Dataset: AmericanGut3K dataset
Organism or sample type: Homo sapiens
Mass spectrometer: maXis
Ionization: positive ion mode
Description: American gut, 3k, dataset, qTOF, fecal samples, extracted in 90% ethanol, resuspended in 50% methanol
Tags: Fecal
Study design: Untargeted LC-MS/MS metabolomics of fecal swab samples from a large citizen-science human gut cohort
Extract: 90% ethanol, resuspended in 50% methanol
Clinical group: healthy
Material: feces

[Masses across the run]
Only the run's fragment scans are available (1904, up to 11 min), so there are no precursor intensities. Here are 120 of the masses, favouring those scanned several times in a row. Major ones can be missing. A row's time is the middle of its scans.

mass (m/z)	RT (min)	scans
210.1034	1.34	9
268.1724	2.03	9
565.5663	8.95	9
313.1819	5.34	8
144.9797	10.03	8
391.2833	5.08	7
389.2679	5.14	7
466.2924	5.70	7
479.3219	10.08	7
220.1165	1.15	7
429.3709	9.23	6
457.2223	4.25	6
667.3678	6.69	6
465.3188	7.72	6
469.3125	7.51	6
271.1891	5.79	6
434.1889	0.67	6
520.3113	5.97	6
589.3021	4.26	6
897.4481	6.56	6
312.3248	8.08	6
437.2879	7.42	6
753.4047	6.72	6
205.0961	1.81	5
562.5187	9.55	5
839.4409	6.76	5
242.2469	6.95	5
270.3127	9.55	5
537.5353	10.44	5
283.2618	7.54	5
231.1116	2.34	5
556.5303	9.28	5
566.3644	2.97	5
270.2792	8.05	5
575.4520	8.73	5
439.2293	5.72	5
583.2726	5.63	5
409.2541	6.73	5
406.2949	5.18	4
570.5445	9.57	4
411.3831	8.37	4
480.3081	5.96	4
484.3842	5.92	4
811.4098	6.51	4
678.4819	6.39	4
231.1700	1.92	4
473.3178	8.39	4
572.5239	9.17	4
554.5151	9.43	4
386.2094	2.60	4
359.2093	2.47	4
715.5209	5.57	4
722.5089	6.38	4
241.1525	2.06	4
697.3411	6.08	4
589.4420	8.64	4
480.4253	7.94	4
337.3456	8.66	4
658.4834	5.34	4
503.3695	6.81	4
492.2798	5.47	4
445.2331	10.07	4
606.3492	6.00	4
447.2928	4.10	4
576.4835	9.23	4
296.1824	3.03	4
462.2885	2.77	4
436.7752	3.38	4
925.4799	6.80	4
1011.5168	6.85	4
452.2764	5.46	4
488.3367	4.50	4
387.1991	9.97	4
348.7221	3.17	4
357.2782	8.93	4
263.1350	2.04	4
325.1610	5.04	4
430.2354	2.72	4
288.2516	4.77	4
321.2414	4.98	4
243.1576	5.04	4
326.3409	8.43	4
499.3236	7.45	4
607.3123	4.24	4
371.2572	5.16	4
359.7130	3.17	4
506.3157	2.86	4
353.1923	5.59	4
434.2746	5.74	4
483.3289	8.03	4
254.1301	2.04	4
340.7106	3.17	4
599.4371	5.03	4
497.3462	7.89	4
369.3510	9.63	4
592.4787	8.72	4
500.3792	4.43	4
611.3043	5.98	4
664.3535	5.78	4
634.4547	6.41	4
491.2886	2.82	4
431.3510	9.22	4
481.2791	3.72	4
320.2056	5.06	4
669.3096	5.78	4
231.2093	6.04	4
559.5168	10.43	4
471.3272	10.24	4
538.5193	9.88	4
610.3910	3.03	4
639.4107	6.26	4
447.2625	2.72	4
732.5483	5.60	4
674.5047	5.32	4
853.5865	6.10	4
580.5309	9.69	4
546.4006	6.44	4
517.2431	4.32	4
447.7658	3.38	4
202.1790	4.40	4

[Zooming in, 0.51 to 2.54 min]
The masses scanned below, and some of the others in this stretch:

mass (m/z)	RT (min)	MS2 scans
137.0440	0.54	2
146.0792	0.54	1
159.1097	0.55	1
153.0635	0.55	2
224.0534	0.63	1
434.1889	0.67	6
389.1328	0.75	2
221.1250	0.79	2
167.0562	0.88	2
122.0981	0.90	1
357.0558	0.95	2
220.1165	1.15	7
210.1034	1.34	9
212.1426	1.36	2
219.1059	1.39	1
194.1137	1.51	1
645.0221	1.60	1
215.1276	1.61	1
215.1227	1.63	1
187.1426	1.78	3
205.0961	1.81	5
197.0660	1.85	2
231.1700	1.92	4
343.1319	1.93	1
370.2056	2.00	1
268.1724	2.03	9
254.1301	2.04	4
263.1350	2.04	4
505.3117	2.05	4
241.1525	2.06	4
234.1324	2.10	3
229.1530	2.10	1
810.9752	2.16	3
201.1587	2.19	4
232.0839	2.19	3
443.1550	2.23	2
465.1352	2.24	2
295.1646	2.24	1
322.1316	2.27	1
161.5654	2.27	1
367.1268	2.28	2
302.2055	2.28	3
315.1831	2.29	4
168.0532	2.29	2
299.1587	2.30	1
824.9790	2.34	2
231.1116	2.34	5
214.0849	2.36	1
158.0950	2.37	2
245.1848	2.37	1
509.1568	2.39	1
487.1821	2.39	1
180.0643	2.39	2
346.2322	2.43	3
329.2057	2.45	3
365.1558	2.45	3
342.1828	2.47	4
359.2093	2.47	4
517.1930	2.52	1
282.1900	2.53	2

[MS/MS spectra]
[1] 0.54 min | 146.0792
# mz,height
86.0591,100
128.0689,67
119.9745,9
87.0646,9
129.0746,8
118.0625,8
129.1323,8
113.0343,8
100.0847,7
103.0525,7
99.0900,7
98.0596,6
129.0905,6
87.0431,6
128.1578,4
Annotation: Losses from the precursor: H2O to 128.0689, C2H4O2 to 86.0591. Small ions: 87.0431 C4H7O2+, 86.0591 C4H8NO+. Formula: undetermined. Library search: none.

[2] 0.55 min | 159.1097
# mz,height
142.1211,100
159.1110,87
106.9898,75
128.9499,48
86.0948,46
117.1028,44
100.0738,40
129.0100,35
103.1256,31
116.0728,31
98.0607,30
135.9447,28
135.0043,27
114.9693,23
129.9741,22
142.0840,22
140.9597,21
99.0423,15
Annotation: Losses from the precursor: NH3 to 142.0840. Formula: undetermined. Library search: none.

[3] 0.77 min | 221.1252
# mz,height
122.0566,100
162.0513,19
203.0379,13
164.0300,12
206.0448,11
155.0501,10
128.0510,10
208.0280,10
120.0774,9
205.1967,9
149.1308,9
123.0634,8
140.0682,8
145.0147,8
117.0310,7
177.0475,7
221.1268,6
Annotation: The ion is C10H18N2NaO2+. A better scan would help confirm this.
Peak assignments:
- 117.0310 = C6H6NaO+
- 120.0774 = C6H11NNa+
- 122.0566 = C5H9NNaO+
- 140.0682 = C5H11NNaO2+
- 162.0513 = C7H9NNaO2+
- 221.1268 = C10H18N2NaO2+ (precursor)

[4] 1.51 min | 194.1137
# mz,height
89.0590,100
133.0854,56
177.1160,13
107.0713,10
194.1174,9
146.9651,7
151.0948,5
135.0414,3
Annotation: Small ions: 89.0590 C4H9O2+. Commonly read as 89.0590 (polyethylene glycol unit), though other structures fit. Formula candidates: C6H16N3O4+, score 0.27. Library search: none.

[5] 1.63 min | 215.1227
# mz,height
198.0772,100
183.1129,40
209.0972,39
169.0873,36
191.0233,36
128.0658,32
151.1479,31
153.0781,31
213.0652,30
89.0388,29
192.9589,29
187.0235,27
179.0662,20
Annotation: Formula: undetermined. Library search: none.

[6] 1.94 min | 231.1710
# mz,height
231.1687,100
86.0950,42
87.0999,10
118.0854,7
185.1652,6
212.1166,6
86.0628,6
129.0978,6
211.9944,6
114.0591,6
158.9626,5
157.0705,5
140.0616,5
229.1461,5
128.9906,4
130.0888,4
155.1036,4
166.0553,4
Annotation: Likely formula C11H22N2O3 ([M+H]+, ion C11H23N2O3+).

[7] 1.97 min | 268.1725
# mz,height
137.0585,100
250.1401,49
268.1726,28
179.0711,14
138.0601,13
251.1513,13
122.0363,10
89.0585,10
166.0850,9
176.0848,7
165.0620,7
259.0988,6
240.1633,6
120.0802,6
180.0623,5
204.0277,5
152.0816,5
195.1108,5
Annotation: Small ions: 120.0802 C8H10N+, 89.0585 C4H9O2+. Formula: undetermined. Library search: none.

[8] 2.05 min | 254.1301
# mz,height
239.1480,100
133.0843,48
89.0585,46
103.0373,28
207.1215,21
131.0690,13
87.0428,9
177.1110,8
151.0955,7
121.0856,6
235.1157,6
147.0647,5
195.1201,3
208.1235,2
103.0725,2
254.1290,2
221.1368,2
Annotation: Formula: undetermined. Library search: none.

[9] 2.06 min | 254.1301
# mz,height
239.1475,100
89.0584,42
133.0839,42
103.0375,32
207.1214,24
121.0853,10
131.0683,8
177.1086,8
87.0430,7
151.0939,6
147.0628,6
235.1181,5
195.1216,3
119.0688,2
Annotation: Formula: undetermined. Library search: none.

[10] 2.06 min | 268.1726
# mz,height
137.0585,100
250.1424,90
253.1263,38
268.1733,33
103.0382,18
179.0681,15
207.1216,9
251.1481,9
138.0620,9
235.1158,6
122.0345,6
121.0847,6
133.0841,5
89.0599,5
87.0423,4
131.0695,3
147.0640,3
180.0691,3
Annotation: Small ions: 121.0847 C5H13O3+. Formula: undetermined. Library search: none.

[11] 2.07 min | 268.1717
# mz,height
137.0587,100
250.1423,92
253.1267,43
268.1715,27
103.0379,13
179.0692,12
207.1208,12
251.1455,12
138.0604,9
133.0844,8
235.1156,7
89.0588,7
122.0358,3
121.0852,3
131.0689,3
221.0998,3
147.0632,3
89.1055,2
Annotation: Formula: undetermined. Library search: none.

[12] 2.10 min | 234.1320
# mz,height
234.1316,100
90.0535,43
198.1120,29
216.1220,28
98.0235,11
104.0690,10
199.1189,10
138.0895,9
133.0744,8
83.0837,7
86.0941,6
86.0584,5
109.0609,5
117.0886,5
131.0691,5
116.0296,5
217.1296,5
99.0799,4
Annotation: The ion is C10H20NO5+. A better scan would help confirm this.

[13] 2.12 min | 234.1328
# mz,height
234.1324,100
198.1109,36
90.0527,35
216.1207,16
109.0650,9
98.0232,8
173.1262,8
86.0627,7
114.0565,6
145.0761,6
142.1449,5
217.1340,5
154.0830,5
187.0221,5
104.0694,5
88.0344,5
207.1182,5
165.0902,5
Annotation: Likely formula C10H19NO5 ([M+H]+, ion C10H20NO5+).

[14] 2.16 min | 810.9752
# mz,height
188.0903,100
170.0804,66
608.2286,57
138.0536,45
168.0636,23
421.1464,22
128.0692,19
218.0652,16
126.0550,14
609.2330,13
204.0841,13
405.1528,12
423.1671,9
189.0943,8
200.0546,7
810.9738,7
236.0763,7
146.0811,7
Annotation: Small ions: 146.0811 C6H12NO3+, 126.0550 C6H8NO2+. Formula: undetermined. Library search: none.

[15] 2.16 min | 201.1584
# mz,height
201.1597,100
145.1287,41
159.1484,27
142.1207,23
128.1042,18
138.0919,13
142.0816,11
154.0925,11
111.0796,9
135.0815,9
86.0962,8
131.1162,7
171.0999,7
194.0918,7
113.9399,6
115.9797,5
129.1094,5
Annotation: Best ion formula, uncertain: C10H21N2O2+.

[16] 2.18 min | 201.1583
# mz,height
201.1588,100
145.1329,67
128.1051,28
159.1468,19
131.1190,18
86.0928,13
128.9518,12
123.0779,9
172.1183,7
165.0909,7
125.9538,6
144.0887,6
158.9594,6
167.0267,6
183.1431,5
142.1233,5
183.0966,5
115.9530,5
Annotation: Best ion formula, uncertain: C10H21N2O2+. A better scan would help confirm this.

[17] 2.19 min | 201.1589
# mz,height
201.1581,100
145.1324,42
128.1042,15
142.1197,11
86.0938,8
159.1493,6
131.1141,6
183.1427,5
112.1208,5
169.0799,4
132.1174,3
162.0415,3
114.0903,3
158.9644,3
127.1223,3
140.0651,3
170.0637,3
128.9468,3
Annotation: [M+H]+ of C10H20N2O2; a weak lead is CCC(=O)NCCCCCNC(C)=O or something close to it. This structure is predicted, not taken from a compound database.

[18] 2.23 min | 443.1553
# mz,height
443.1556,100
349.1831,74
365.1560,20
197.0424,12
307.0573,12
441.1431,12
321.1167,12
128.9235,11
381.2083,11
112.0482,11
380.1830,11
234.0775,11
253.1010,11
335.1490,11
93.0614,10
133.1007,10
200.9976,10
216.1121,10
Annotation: [M+H]+ of C24H27ClN2O2S; best candidate, uncertain: Zuclopenthixol acetate, CC(=O)OCCN1CCN(CCC=C2c3ccccc3Sc3ccc(Cl)cc32)CC1.
Peak assignments:
- 133.1007 = C10H13+
- 197.0424 = C13H9S+
- 234.0775 = C15H10N2O+•
- 349.1831 = C23H27NS+•
- 365.1560 = C23H25O2S+
- 443.1556 = C24H28ClN2O2S+ (precursor)
Possible structures for C24H27ClN2O2S [M+H]+ (probability):
- Zuclopenthixol acetate, CC(=O)OCCN1CCN(CCC=C2c3ccccc3Sc3ccc(Cl)cc32)CC1 58%
- other 42%

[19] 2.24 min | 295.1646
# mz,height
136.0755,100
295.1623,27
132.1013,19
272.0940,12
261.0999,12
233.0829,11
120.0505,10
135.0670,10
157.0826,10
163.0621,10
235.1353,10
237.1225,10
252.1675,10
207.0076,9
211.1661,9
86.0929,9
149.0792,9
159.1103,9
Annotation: Likely formula C15H22N2O4 ([M+H]+, ion C15H23N2O4+). A better scan would help confirm this.
Peak assignments:
- 132.1013 = C6H14NO2+
- 136.0755 = C8H10NO+
- 237.1225 = C12H17N2O3+
- 295.1623 = C15H23N2O4+ (precursor)

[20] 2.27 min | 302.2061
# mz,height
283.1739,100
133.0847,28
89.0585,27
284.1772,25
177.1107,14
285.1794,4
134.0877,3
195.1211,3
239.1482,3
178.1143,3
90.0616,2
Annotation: Reads as magnesium adduct ion (MgC16H31O2Na+).

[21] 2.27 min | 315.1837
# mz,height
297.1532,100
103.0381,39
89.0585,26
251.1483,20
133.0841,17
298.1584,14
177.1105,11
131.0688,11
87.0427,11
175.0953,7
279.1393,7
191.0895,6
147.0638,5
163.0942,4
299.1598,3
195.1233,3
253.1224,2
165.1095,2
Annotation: Reads as magnesium adduct ion (MgC15H31O3S+).

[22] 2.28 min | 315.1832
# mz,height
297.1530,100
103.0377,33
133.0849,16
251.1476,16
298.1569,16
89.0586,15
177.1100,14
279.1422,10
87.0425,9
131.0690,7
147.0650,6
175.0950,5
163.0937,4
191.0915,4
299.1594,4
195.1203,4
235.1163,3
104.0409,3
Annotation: Reads as magnesium adduct ion (MgC15H31O3S+).

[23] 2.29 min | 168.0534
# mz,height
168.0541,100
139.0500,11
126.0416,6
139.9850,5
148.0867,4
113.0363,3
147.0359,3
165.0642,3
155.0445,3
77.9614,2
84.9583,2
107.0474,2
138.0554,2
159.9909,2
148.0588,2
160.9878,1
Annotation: Losses from the precursor: C2H2O to 126.0416. Small ions: 155.0445 C6H7N2O3+, 138.0554 C7H8NO2+. Formula: undetermined. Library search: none.

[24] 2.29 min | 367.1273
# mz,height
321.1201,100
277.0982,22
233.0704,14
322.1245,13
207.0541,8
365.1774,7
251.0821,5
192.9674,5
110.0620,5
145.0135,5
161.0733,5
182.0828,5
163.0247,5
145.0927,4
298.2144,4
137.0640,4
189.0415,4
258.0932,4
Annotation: Best ion formula, uncertain: C20H19N2O5+. A better scan would help confirm this.

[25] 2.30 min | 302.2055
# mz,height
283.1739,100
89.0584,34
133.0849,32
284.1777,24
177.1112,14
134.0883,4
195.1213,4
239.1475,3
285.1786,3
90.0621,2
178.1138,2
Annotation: Reads as magnesium adduct ion (MgC16H31O2Na+).

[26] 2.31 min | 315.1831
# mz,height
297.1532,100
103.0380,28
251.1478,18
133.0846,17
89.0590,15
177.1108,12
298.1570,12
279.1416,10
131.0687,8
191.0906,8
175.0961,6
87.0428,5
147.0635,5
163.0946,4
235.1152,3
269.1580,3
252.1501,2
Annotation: Reads as magnesium adduct ion (MgC15H31O3S+).

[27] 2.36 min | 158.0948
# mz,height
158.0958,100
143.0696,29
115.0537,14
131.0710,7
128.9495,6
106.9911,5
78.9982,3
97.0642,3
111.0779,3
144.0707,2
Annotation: Small ions: 131.0710 C6H11O3+, 115.0537 C9H7+. Formula: undetermined. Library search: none.

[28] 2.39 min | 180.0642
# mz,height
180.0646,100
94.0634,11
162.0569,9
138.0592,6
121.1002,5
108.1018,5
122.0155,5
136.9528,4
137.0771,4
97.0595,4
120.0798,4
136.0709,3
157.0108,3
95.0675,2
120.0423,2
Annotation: The ion is C9H10NO3+. A better scan would help confirm this.

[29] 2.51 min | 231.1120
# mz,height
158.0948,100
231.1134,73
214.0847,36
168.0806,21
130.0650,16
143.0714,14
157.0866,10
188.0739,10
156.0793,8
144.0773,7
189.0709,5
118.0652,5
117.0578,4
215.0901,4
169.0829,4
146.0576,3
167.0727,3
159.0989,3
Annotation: The ion is C13H15N2O2+. A better scan would help confirm this.

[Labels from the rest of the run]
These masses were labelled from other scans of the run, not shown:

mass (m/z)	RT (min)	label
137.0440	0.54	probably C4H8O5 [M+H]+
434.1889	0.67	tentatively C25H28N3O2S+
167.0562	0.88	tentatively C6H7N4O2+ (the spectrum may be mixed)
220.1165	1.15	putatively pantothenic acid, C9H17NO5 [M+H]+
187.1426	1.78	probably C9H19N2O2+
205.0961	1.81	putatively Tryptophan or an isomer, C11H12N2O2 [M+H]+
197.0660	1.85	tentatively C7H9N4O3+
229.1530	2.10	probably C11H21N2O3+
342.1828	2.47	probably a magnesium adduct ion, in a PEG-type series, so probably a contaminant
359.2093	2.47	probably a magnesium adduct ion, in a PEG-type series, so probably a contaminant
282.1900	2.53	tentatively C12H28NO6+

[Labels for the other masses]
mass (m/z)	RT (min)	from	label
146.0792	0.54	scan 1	not assigned
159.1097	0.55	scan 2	not assigned
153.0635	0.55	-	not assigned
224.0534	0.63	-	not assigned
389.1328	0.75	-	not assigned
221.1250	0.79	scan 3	probably C10H18N2NaO2+
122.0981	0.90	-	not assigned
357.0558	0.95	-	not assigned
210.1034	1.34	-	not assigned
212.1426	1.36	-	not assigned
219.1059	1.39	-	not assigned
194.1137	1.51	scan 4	not assigned
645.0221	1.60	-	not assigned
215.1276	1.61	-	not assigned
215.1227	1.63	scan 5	not assigned
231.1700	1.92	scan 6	probably C11H22N2O3 [M+H]+
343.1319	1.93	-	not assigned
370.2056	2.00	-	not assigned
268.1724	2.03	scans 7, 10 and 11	not assigned
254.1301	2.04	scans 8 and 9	not assigned
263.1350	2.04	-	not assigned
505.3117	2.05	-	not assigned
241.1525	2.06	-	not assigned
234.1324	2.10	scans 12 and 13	probably C10H19NO5 [M+H]+
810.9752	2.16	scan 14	not assigned
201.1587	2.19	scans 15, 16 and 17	tentatively CCC(=O)NCCCCCNC(C)=O or an isomer, C10H20N2O2 [M+H]+
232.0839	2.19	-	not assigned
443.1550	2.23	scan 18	tentatively Zuclopenthixol acetate, C24H27ClN2O2S [M+H]+
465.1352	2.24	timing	probably [M+Na]+ of the molecule that gives 443.1550 (tentatively Zuclopenthixol acetate)
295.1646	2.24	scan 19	probably C15H22N2O4 [M+H]+
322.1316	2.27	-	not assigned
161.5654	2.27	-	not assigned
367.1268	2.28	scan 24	tentatively C20H19N2O5+
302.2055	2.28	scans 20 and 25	probably a magnesium adduct ion
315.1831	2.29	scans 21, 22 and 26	probably a magnesium adduct ion, in a PEG-type series, so probably a contaminant
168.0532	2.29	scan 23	not assigned
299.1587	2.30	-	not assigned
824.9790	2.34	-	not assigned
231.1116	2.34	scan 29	probably C13H15N2O2+
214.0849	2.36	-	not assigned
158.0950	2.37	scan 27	not assigned
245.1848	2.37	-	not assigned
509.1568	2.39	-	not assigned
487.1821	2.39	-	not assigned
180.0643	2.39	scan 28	probably C9H10NO3+
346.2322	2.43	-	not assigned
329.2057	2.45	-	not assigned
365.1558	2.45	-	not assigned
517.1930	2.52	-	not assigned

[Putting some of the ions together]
- At 2.23 min, 2 masses probably come from one molecule, tentatively Zuclopenthixol acetate (C24H27ClN2O2S): 443.1550 [M+H]+ and 465.1352 [M+Na]+.